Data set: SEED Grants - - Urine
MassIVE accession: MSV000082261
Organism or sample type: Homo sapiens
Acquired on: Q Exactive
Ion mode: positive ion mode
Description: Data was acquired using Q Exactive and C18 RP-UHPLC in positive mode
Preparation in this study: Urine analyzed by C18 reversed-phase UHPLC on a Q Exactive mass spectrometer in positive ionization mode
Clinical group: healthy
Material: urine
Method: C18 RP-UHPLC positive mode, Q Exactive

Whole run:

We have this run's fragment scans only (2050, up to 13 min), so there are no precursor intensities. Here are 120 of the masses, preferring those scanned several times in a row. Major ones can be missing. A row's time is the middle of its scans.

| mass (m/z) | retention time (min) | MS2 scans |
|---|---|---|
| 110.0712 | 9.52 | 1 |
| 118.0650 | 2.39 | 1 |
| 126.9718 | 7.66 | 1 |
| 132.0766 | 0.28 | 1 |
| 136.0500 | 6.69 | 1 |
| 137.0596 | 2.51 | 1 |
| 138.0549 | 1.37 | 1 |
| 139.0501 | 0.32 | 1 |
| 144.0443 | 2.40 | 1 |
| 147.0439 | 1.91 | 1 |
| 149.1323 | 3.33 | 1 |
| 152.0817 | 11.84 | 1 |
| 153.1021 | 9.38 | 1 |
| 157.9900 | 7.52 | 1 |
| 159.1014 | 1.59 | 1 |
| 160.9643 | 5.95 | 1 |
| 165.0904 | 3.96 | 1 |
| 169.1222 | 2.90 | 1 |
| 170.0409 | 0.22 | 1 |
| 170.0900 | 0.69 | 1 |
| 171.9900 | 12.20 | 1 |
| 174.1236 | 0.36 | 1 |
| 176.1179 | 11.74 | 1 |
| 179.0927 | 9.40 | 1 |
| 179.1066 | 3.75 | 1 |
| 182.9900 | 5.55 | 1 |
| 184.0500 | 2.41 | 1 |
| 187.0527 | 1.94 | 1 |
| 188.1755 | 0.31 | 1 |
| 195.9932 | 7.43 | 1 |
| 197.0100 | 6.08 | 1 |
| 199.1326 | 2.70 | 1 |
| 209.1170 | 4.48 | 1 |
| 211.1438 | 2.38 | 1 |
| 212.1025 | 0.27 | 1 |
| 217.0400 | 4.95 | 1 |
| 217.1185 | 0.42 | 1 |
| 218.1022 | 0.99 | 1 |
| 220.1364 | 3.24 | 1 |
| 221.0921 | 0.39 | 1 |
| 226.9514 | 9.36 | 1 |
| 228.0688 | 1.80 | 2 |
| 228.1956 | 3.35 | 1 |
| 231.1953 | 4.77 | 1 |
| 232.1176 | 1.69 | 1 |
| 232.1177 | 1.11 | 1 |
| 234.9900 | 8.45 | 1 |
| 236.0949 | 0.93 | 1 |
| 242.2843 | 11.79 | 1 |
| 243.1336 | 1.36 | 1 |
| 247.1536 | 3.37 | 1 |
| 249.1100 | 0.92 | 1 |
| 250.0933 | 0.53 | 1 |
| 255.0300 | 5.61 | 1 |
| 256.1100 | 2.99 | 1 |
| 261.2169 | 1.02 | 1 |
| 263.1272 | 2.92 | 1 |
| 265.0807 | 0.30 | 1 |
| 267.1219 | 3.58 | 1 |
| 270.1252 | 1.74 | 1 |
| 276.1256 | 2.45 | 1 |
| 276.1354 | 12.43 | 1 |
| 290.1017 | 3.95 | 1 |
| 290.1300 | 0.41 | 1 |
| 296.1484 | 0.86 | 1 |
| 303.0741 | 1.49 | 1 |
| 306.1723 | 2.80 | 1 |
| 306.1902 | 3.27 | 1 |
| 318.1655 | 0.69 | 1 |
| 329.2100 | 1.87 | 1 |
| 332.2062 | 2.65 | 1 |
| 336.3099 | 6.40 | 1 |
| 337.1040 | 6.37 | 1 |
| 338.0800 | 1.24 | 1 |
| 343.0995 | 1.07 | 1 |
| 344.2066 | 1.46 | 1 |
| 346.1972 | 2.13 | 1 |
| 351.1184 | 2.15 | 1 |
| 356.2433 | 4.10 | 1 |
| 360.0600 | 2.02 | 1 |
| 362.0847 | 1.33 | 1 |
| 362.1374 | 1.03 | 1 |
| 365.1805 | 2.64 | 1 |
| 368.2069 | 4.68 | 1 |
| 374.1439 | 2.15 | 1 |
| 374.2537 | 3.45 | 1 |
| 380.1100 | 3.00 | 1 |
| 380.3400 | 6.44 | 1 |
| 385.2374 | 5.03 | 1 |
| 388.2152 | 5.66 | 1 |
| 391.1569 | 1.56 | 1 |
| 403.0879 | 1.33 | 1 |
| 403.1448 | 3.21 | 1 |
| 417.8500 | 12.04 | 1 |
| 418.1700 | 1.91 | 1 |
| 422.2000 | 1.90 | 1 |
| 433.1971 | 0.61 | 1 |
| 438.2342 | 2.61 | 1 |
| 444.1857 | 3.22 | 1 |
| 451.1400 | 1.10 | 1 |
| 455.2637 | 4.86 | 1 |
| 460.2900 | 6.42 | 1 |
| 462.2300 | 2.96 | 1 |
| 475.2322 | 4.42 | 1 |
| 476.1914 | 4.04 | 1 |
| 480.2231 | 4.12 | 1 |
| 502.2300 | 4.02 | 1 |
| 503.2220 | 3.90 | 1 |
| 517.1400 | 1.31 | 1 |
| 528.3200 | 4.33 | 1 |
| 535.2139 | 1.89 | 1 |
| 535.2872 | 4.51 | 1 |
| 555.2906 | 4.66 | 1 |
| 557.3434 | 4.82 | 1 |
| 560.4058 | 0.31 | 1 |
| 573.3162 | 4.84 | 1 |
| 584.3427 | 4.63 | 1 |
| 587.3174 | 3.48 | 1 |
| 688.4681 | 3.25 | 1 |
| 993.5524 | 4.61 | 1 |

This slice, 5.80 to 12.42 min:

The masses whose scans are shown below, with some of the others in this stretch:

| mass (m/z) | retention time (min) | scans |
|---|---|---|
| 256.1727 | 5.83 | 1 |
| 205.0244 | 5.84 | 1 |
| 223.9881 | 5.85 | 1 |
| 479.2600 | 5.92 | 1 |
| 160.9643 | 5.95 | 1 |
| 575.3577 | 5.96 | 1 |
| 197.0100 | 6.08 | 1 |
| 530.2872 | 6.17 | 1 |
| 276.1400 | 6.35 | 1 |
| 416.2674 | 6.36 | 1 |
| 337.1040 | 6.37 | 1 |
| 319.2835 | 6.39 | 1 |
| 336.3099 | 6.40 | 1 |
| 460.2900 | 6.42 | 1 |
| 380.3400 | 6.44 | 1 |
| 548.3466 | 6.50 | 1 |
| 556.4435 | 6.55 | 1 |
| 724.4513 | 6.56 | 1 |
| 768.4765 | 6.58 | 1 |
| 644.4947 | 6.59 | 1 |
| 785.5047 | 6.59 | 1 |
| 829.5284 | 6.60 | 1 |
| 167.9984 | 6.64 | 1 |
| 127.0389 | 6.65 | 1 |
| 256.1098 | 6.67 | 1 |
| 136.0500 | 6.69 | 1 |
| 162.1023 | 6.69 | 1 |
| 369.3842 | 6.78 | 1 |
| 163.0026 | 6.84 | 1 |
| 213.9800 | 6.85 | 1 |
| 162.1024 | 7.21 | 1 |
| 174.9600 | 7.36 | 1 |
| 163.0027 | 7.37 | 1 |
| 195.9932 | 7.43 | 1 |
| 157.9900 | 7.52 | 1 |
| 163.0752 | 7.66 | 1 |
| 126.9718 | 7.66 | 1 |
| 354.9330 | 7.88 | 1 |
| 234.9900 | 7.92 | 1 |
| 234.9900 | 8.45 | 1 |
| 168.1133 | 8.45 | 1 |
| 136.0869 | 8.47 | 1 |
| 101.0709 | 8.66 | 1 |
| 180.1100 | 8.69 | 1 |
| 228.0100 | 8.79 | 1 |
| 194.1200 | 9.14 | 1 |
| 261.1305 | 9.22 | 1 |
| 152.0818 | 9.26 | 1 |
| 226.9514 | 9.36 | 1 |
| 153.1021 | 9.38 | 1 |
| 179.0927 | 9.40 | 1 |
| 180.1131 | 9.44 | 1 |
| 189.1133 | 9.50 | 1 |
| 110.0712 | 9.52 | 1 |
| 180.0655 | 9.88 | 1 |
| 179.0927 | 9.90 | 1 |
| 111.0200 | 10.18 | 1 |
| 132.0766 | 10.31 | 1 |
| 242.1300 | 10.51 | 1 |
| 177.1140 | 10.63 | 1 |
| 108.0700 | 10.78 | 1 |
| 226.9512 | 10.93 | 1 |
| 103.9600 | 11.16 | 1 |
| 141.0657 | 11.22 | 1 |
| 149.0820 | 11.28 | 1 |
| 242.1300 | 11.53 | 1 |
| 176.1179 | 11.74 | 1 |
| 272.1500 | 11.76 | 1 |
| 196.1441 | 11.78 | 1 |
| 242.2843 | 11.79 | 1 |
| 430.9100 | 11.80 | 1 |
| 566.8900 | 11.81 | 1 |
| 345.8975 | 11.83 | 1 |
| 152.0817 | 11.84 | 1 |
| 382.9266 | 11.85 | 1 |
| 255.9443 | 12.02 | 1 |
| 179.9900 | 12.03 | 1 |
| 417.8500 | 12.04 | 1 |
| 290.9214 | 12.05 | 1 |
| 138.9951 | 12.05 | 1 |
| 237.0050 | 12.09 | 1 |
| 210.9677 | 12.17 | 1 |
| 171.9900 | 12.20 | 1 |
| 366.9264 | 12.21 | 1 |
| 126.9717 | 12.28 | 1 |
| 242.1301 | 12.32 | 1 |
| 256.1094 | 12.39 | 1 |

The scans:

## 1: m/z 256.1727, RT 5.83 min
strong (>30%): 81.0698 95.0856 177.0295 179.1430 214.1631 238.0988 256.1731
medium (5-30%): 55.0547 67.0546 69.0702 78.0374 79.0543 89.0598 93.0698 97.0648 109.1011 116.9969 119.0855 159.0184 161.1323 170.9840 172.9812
Ion formula probably C14H26NOS+. Confidence 0.54.
Annotated peaks:
256.1731 C14H26NOS+ precursor
214.1631 C12H24NS+ loss of C2H2O
179.1430 C12H19O+ loss of C2H7NS
161.1323 C12H17+
119.0855 C9H11+
109.1011 C8H13+
97.0648 C6H9O+
95.0856 C7H11+
93.0698 C7H9+
81.0698 C6H9+
79.0543 C6H7+
78.0374 C2H8NS+
69.0702 C5H9+
67.0546 C5H7+
55.0547 C4H7+

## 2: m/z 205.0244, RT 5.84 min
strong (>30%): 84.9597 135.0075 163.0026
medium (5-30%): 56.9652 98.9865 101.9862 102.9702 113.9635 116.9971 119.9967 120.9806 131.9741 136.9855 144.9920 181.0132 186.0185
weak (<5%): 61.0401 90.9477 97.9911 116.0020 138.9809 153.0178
Reads as inorganic or metal-containing ion. Confidence 0.80.

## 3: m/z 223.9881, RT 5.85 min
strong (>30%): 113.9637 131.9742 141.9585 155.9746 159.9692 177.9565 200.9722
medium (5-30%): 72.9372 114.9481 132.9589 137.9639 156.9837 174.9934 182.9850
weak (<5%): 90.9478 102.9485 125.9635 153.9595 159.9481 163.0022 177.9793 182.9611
Reads as inorganic or metal-containing ion. Confidence 0.80.

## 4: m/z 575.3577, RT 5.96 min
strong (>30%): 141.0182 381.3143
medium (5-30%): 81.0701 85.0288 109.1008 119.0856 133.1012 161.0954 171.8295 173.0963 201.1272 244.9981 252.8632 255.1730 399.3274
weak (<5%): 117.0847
Ion formula probably C33H51O8+. Confidence 0.79.
Annotated peaks:
399.3274 C27H43O2+
381.3143 C27H41O+
255.1730 C18H23O+
201.1272 C14H17O+
173.0963 C12H13O+
161.0954 C11H13O+
141.0182 C6H5O4+
133.1012 C10H13+
119.0856 C9H11+
109.1008 C8H13+
85.0288 C4H5O2+
81.0701 C6H9+

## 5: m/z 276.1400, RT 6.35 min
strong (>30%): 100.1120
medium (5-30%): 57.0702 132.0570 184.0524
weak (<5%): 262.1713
Fragments with one fitting formula: 100.1120 C6H14N+, 57.0702 C4H9+. Candidate ion formulas, none certain: C16H22NOS+, score 0.10.

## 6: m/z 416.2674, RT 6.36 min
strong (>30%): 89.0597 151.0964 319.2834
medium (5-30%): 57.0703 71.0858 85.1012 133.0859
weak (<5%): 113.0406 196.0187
[M+NH4]+ of C18H38O7S; a weak lead is 2-[2-(2-dodecoxyethoxy)ethoxy]ethyl hydrogen sulfate, CCCCCCCCCCCCOCCOCCOCCOS(=O)(=O)O or something close to it. Confidence 0.69.
Annotated peaks:
319.2834 C18H39O4+ loss of H3NO3S
151.0964 C6H15O4+
133.0859 C6H13O3+
89.0597 C4H9O2+
85.1012 C6H13+
71.0858 C5H11+
57.0703 C4H9+

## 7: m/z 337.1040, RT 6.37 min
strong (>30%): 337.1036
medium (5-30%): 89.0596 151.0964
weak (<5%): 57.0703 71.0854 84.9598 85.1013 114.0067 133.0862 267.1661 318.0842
[M+Na]+ of C18H18O5; best candidate, uncertain: Diethylene glycol dibenzoate, O=C(OCCOCCOC(=O)c1ccccc1)c1ccccc1. This ion alone may not settle the call. Confidence 0.64.
Annotated peaks:
337.1036 C18H18NaO5+ precursor
85.1013 C6H13+
71.0854 C5H11+
57.0703 C4H9+

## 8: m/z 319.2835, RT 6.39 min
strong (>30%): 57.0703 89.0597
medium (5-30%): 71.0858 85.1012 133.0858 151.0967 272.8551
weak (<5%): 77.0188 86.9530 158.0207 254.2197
Level 2: Triethylene Glycol Monododecyl Ether | C18H38O4 | [M+H]+ | CCCCCCCCCCCCOCCOCCOCCO Chain, branch and double-bond positions are not determined.
Annotated peaks:
151.0967 C6H15O4+
85.1012 C6H13+
71.0858 C5H11+
57.0703 C4H9+

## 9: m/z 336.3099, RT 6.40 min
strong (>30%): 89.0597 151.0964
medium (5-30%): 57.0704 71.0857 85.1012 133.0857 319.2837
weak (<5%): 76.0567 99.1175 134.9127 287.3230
Appears at about the same time as scan 8, and the two masses fit one molecule, C18H38O4, as [M+H]+ there and [M+NH4]+ here. Likely Triethylene Glycol Monododecyl Ether, CCCCCCCCCCCCOCCOCCOCCO or a close isomer (C18H38O4, [M+NH4]+). Confidence 0.70.
Annotated peaks:
319.2837 C18H39O4+ loss of NH3
151.0964 C6H15O4+
99.1175 C7H15+
85.1012 C6H13+
71.0857 C5H11+
57.0704 C4H9+

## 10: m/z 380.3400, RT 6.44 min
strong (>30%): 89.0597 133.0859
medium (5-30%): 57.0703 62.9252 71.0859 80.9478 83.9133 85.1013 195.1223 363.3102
Fragments with one fitting formula: 133.0859 C6H13O3+, 89.0597 C4H9O2+, 85.1013 C6H13+, 71.0859 C5H11+, 57.0703 C4H9+.

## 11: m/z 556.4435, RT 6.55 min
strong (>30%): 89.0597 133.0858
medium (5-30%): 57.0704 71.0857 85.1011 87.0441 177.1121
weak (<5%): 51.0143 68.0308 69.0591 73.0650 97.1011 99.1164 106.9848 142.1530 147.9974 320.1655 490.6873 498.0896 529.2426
Likely Octaethylene glycol monododecyl ether, CCCCCCCCCCCCOCCOCCOCCOCCOCCOCCOCCOCCO or a close isomer (C28H58O9, [M+NH4]+). Confidence 0.74. Class: Organooxygen compounds.
Annotated peaks:
177.1121 C8H17O4+
133.0858 C6H13O3+
89.0597 C4H9O2+
87.0441 C4H7O2+
85.1011 C6H13+
73.0650 C4H9O+
71.0857 C5H11+
57.0704 C4H9+

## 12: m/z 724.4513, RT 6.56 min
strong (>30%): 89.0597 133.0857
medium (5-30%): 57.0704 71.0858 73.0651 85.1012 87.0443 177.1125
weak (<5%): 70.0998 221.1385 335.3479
[M+NH4]+ of C32H66O14S; a weak lead is CCCCCCCCCCCCOCCOCCOCCOCCOCCOCCOCCOCCOCCOCCOS(=O)(=O)O or something close to it. Confidence 0.61.
Annotated peaks:
221.1385 C10H21O5+
177.1125 C8H17O4+
133.0857 C6H13O3+
89.0597 C4H9O2+
87.0443 C4H7O2+
85.1012 C6H13+
73.0651 C4H9O+
71.0858 C5H11+
57.0704 C4H9+

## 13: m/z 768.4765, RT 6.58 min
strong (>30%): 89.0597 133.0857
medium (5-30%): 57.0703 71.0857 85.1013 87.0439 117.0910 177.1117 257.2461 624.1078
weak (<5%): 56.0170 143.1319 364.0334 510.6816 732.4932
Ion formula probably C34H74NO15S+. Confidence 0.58.
Structure candidates for C34H70O15S [M+NH4]+, most likely first:
CCCCCCCCCCCCOCCOCCOCCOCCOCCOCCOCCOCCOCCOCCOCCOS(=O)(=O)O (0.49)
none of these (0.51)
Annotated peaks:
257.2461 C16H33O2+
177.1117 C8H17O4+
133.0857 C6H13O3+
117.0910 C6H13O2+
89.0597 C4H9O2+
87.0439 C4H7O2+
85.1013 C6H13+
71.0857 C5H11+
57.0703 C4H9+

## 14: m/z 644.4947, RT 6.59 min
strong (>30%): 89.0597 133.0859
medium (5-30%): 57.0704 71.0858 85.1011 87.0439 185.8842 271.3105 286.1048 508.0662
[M+NH4]+ of C32H66O11; a weak lead is CCCCCCCCCCCCOCCOCCOCCOCCOCCOCCOCCOCCOCCOCCO or something close to it. Confidence 0.51. Class: Organooxygen compounds.
Annotated peaks:
133.0859 C6H13O3+
89.0597 C4H9O2+
87.0439 C4H7O2+
85.1011 C6H13+
71.0858 C5H11+
57.0704 C4H9+

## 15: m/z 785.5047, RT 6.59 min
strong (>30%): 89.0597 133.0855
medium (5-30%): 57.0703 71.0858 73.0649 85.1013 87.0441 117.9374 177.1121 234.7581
Fragments with one fitting formula: 89.0597 C4H9O2+, 87.0441 C4H7O2+, 85.1013 C6H13+, 73.0649 C4H9O+, 71.0858 C5H11+, 57.0703 C4H9+.

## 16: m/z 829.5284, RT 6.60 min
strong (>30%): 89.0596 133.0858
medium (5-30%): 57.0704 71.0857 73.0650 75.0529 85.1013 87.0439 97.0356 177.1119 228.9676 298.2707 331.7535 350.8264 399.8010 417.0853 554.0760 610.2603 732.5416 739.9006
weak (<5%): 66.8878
Fragments with one fitting formula: 133.0858 C6H13O3+, 89.0596 C4H9O2+, 87.0439 C4H7O2+, 85.1013 C6H13+, 73.0650 C4H9O+, 71.0857 C5H11+, 57.0704 C4H9+.

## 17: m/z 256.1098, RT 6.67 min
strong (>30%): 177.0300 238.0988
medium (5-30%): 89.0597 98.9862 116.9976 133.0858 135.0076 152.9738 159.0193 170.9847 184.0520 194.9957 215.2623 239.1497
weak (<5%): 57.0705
[M+H]+ of C13H18ClNO2; a weak lead is hydroxybupropion, CC(NC(C)(C)CO)C(=O)c1cccc(Cl)c1 or something close to it. Confidence 0.60.
Structure candidates for C13H18ClNO2 [M+H]+, most likely first:
hydroxybupropion, CC(NC(C)(C)CO)C(=O)c1cccc(Cl)c1 (0.39)
Radafaxine, CC1NC(C)(C)COC1(O)c1cccc(Cl)c1 (0.15)
none of these (0.46)
Annotated peaks:
238.0988 C13H17ClNO+ loss of H2O
184.0520 C9H11ClNO+ loss of C4H8O
57.0705 C4H9+

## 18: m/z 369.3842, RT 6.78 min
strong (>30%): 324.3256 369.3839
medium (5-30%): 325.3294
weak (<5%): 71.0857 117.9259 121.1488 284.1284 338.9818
Likely Stearamidopropyl dimethylamine, CCCCCCCCCCCCCCCCCC(=O)NCCCN(C)C or a close isomer (C23H48N2O, [M+H]+). Confidence 0.78.
Annotated peaks:
369.3839 C23H49N2O+ precursor
324.3256 C21H42NO+ loss of C2H7N
71.0857 C5H11+

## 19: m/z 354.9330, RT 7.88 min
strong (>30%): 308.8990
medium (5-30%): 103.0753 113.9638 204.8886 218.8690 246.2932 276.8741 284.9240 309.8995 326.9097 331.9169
Reads as inorganic or metal-containing ion. Confidence 0.80.

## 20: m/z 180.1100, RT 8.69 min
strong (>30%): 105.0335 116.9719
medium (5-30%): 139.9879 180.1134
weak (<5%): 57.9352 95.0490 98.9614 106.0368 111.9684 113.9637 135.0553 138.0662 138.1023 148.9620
Ion C9H14N3O+, likely [M+H]+ of C9H13N3O; structure open. Confidence 0.79.
Structure candidates for C9H13N3O [M+H]+, most likely first:
N,N-bis(aminomethyl)benzamide, NCN(CN)C(=O)c1ccccc1 (0.12)
none of these (0.88)
Annotated peaks:
180.1134 C9H14N3O+ precursor
105.0335 C7H5O+ loss of C2H9N3

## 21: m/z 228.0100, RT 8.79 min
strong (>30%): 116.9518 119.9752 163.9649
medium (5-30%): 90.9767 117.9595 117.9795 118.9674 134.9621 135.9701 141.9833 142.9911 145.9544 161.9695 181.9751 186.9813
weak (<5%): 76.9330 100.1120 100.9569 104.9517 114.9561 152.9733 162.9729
Reads as inorganic or metal-containing ion. Confidence 0.80.

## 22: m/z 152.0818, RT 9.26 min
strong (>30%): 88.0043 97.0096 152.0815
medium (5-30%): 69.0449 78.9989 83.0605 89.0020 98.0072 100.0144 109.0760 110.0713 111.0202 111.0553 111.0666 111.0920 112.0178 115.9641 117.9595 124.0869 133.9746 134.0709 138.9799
Ion formula probably C7H10N3O+.

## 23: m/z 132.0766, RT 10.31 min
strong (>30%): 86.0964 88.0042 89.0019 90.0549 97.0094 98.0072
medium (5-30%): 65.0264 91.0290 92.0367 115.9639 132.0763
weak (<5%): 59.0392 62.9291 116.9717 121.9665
Ion formula C4H10N3O2+; adduct and structure open. Some main peaks are unassigned, so the spectrum may be mixed.

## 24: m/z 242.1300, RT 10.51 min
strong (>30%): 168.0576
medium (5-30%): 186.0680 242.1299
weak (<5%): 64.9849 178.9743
[M+H]+ of C13H20ClNO; best candidate, uncertain: threo-Dihydrobupropion, CC(NC(C)(C)C)C(O)c1cccc(Cl)c1. Confidence 0.60.
Structure candidates for C13H20ClNO [M+H]+, most likely first:
threo-Dihydrobupropion, CC(NC(C)(C)C)C(O)c1cccc(Cl)c1 (0.60)
CC(NC(C)(C)C)C(O)c1ccccc1Cl (in silico) (0.04)
2-(tert-butylamino)-1-(4-chlorophenyl)propan-1-ol, CC(NC(C)(C)C)C(O)c1ccc(Cl)cc1 (0.03)
none of these (0.33)
Annotated peaks:
242.1299 C13H21ClNO+ precursor
186.0680 C9H13ClNO+ loss of C4H8
168.0576 C9H11ClN+ loss of C4H10O

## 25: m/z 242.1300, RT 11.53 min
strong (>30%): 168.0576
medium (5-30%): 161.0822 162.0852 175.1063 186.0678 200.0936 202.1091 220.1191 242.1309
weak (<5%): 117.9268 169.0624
Likely threo-Dihydrobupropion, CC(NC(C)(C)C)C(O)c1cccc(Cl)c1 or a close isomer (C13H20ClNO, [M+H]+). Confidence 0.80.
Structure candidates for C13H20ClNO [M+H]+, most likely first:
threo-Dihydrobupropion, CC(NC(C)(C)C)C(O)c1cccc(Cl)c1 (0.35)
none of these (0.65)
Annotated peaks:
242.1309 C13H21ClNO+ precursor
186.0678 C9H13ClNO+ loss of C4H8
168.0576 C9H11ClN+ loss of C4H10O

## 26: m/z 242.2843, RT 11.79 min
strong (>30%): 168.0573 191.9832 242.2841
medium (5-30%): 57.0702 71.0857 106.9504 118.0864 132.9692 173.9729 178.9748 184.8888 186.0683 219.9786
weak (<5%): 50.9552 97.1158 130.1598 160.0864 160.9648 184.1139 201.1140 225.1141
Ion formula probably C16H36N+. Some main peaks are unassigned, so the spectrum may be mixed.

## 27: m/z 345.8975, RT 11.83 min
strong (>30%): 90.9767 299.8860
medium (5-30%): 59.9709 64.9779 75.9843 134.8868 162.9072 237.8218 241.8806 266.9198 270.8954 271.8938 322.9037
Reads as inorganic or metal-containing ion. Confidence 0.80.

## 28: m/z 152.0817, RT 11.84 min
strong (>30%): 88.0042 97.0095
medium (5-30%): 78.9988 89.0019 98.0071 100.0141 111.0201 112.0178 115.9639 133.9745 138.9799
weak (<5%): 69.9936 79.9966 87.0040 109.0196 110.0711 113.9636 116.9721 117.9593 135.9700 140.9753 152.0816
Ion formula C7H10N3O+; adduct and structure open. This scan alone may not settle the call. Some main peaks are unassigned, so the spectrum may be mixed.

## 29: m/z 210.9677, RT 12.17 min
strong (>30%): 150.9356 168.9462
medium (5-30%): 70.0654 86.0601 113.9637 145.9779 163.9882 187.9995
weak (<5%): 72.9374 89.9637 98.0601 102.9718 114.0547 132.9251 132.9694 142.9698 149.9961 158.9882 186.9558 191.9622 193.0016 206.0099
Reads as inorganic or metal-containing ion. Confidence 0.80.

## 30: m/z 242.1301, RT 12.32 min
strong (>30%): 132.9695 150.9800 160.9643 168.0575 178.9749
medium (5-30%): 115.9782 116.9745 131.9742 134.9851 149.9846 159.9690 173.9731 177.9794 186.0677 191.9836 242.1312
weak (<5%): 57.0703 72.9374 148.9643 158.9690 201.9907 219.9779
Ion formula probably C13H21ClNO+. Some main peaks are unassigned, so the spectrum may be mixed.

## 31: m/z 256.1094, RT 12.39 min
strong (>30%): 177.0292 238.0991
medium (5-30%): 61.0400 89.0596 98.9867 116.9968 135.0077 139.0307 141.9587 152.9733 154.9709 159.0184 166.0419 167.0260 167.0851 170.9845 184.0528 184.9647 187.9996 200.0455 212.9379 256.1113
[M+H]+ of C13H18ClNO2; best candidate, uncertain: hydroxybupropion, CC(NC(C)(C)CO)C(=O)c1cccc(Cl)c1. Some main peaks are unassigned, so the spectrum may be mixed.

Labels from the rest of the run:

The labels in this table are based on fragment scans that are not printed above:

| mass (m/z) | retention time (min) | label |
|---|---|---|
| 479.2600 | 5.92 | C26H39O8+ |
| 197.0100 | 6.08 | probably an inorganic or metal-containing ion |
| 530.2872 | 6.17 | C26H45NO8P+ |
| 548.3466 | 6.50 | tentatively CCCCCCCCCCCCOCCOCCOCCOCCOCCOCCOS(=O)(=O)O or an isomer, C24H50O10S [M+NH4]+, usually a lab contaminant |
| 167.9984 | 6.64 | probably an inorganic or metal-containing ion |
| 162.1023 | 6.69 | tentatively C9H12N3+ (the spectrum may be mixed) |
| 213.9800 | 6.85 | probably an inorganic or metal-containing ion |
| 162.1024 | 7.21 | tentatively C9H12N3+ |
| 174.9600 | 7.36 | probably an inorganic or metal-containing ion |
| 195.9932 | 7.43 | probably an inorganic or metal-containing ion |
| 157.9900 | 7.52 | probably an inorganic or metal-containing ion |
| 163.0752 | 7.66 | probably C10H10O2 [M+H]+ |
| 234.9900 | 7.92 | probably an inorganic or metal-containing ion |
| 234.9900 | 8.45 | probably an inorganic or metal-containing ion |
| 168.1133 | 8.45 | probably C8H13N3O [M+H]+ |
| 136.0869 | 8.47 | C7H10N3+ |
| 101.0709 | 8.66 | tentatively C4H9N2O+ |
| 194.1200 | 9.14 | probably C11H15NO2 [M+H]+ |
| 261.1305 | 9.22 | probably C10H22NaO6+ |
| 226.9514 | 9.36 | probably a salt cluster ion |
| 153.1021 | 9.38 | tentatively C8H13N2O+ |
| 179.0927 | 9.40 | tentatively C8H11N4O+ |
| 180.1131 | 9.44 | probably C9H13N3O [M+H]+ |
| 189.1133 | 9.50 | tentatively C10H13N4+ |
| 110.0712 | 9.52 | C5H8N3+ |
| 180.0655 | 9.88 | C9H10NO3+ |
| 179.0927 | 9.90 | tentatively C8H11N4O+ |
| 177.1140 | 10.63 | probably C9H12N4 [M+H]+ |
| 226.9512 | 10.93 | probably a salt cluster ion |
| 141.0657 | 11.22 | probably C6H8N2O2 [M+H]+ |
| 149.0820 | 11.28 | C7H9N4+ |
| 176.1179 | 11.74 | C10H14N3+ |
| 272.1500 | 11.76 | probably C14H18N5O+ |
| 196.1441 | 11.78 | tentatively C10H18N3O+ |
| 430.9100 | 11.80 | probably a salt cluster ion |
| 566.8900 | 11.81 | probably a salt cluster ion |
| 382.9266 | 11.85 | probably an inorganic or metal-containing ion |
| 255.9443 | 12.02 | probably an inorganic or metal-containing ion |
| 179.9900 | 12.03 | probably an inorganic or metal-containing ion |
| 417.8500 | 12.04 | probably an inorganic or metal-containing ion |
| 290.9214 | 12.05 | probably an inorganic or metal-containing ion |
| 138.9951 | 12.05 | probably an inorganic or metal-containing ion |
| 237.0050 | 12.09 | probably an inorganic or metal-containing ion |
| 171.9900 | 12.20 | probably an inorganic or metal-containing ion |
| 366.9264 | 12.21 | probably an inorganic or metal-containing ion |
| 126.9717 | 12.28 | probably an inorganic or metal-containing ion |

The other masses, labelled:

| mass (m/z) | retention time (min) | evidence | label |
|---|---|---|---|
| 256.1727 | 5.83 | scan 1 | tentatively C14H26NOS+ |
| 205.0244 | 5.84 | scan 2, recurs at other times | probably an inorganic or metal-containing ion (perhaps background, or a peak's tail) |
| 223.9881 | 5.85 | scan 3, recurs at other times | probably an inorganic or metal-containing ion (perhaps background, or a peak's tail) |
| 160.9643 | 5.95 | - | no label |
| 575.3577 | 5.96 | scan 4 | tentatively C33H51O8+ |
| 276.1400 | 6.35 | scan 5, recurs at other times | no label (perhaps background, or a peak's tail) |
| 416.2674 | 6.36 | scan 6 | tentatively 2-[2-(2-dodecoxyethoxy)ethoxy]ethyl hydrogen sulfate or an isomer, C18H38O7S [M+NH4]+, usually a lab contaminant |
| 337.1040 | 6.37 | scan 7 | tentatively Diethylene glycol dibenzoate, C18H18O5 [M+Na]+, usually a lab contaminant |
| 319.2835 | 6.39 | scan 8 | putatively Triethylene Glycol Monododecyl Ether or an isomer, C18H38O4 [M+H]+, usually a lab contaminant |
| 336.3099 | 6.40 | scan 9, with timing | probably [M+NH4]+ of the molecule that gives 319.2835 (putatively Triethylene Glycol Monododecyl Ether or an isomer), usually a lab contaminant |
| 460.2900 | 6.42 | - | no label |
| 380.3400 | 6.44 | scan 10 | no label |
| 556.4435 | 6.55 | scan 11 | likely Octaethylene glycol monododecyl ether or an isomer, C28H58O9 [M+NH4]+, usually a lab contaminant |
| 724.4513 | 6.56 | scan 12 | tentatively CCCCCCCCCCCCOCCOCCOCCOCCOCCOCCOCCOCCOCCOCCOS(=O)(=O)O or an isomer, C32H66O14S [M+NH4]+, usually a lab contaminant |
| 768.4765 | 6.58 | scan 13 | tentatively C34H74NO15S+ |
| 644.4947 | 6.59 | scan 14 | tentatively CCCCCCCCCCCCOCCOCCOCCOCCOCCOCCOCCOCCOCCOCCO or an isomer, C32H66O11 [M+NH4]+, usually a lab contaminant |
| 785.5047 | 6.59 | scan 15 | no label |
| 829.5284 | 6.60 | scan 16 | no label |
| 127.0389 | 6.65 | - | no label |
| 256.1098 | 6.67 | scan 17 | tentatively hydroxybupropion or an isomer, C13H18ClNO2 [M+H]+ |
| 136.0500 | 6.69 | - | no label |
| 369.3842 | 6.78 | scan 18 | likely Stearamidopropyl dimethylamine or an isomer, C23H48N2O [M+H]+, usually a lab contaminant |
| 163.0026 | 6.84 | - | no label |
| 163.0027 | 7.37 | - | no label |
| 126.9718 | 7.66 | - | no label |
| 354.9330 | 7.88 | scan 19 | probably an inorganic or metal-containing ion |
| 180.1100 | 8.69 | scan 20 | probably C9H13N3O [M+H]+ |
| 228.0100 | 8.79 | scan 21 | probably an inorganic or metal-containing ion |
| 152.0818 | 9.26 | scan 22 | tentatively C7H10N3O+ |
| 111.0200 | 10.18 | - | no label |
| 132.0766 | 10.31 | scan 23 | probably C4H10N3O2+ (the spectrum may be mixed) |
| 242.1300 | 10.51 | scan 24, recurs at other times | tentatively threo-Dihydrobupropion, C13H20ClNO [M+H]+ (perhaps background, or a peak's tail) |
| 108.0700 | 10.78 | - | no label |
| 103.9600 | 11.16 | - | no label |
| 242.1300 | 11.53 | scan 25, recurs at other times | likely threo-Dihydrobupropion or an isomer, C13H20ClNO [M+H]+ (perhaps background, or a peak's tail) |
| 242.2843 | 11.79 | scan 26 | tentatively C16H36N+ (the spectrum may be mixed) |
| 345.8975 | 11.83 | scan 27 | probably an inorganic or metal-containing ion |
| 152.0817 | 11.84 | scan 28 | probably C7H10N3O+ (the spectrum may be mixed) |
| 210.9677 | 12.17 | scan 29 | probably an inorganic or metal-containing ion |
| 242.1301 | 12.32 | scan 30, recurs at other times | tentatively C13H21ClNO+ (the spectrum may be mixed) (perhaps background, or a peak's tail) |
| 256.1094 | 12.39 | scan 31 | tentatively hydroxybupropion, C13H18ClNO2 [M+H]+ (the spectrum may be mixed) |

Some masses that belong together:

- At 6.39 min, 2 masses probably come from one molecule, putatively Triethylene Glycol Monododecyl Ether or an isomer (C18H38O4), usually a lab contaminant: 319.2835 [M+H]+ and 336.3099 [M+NH4]+.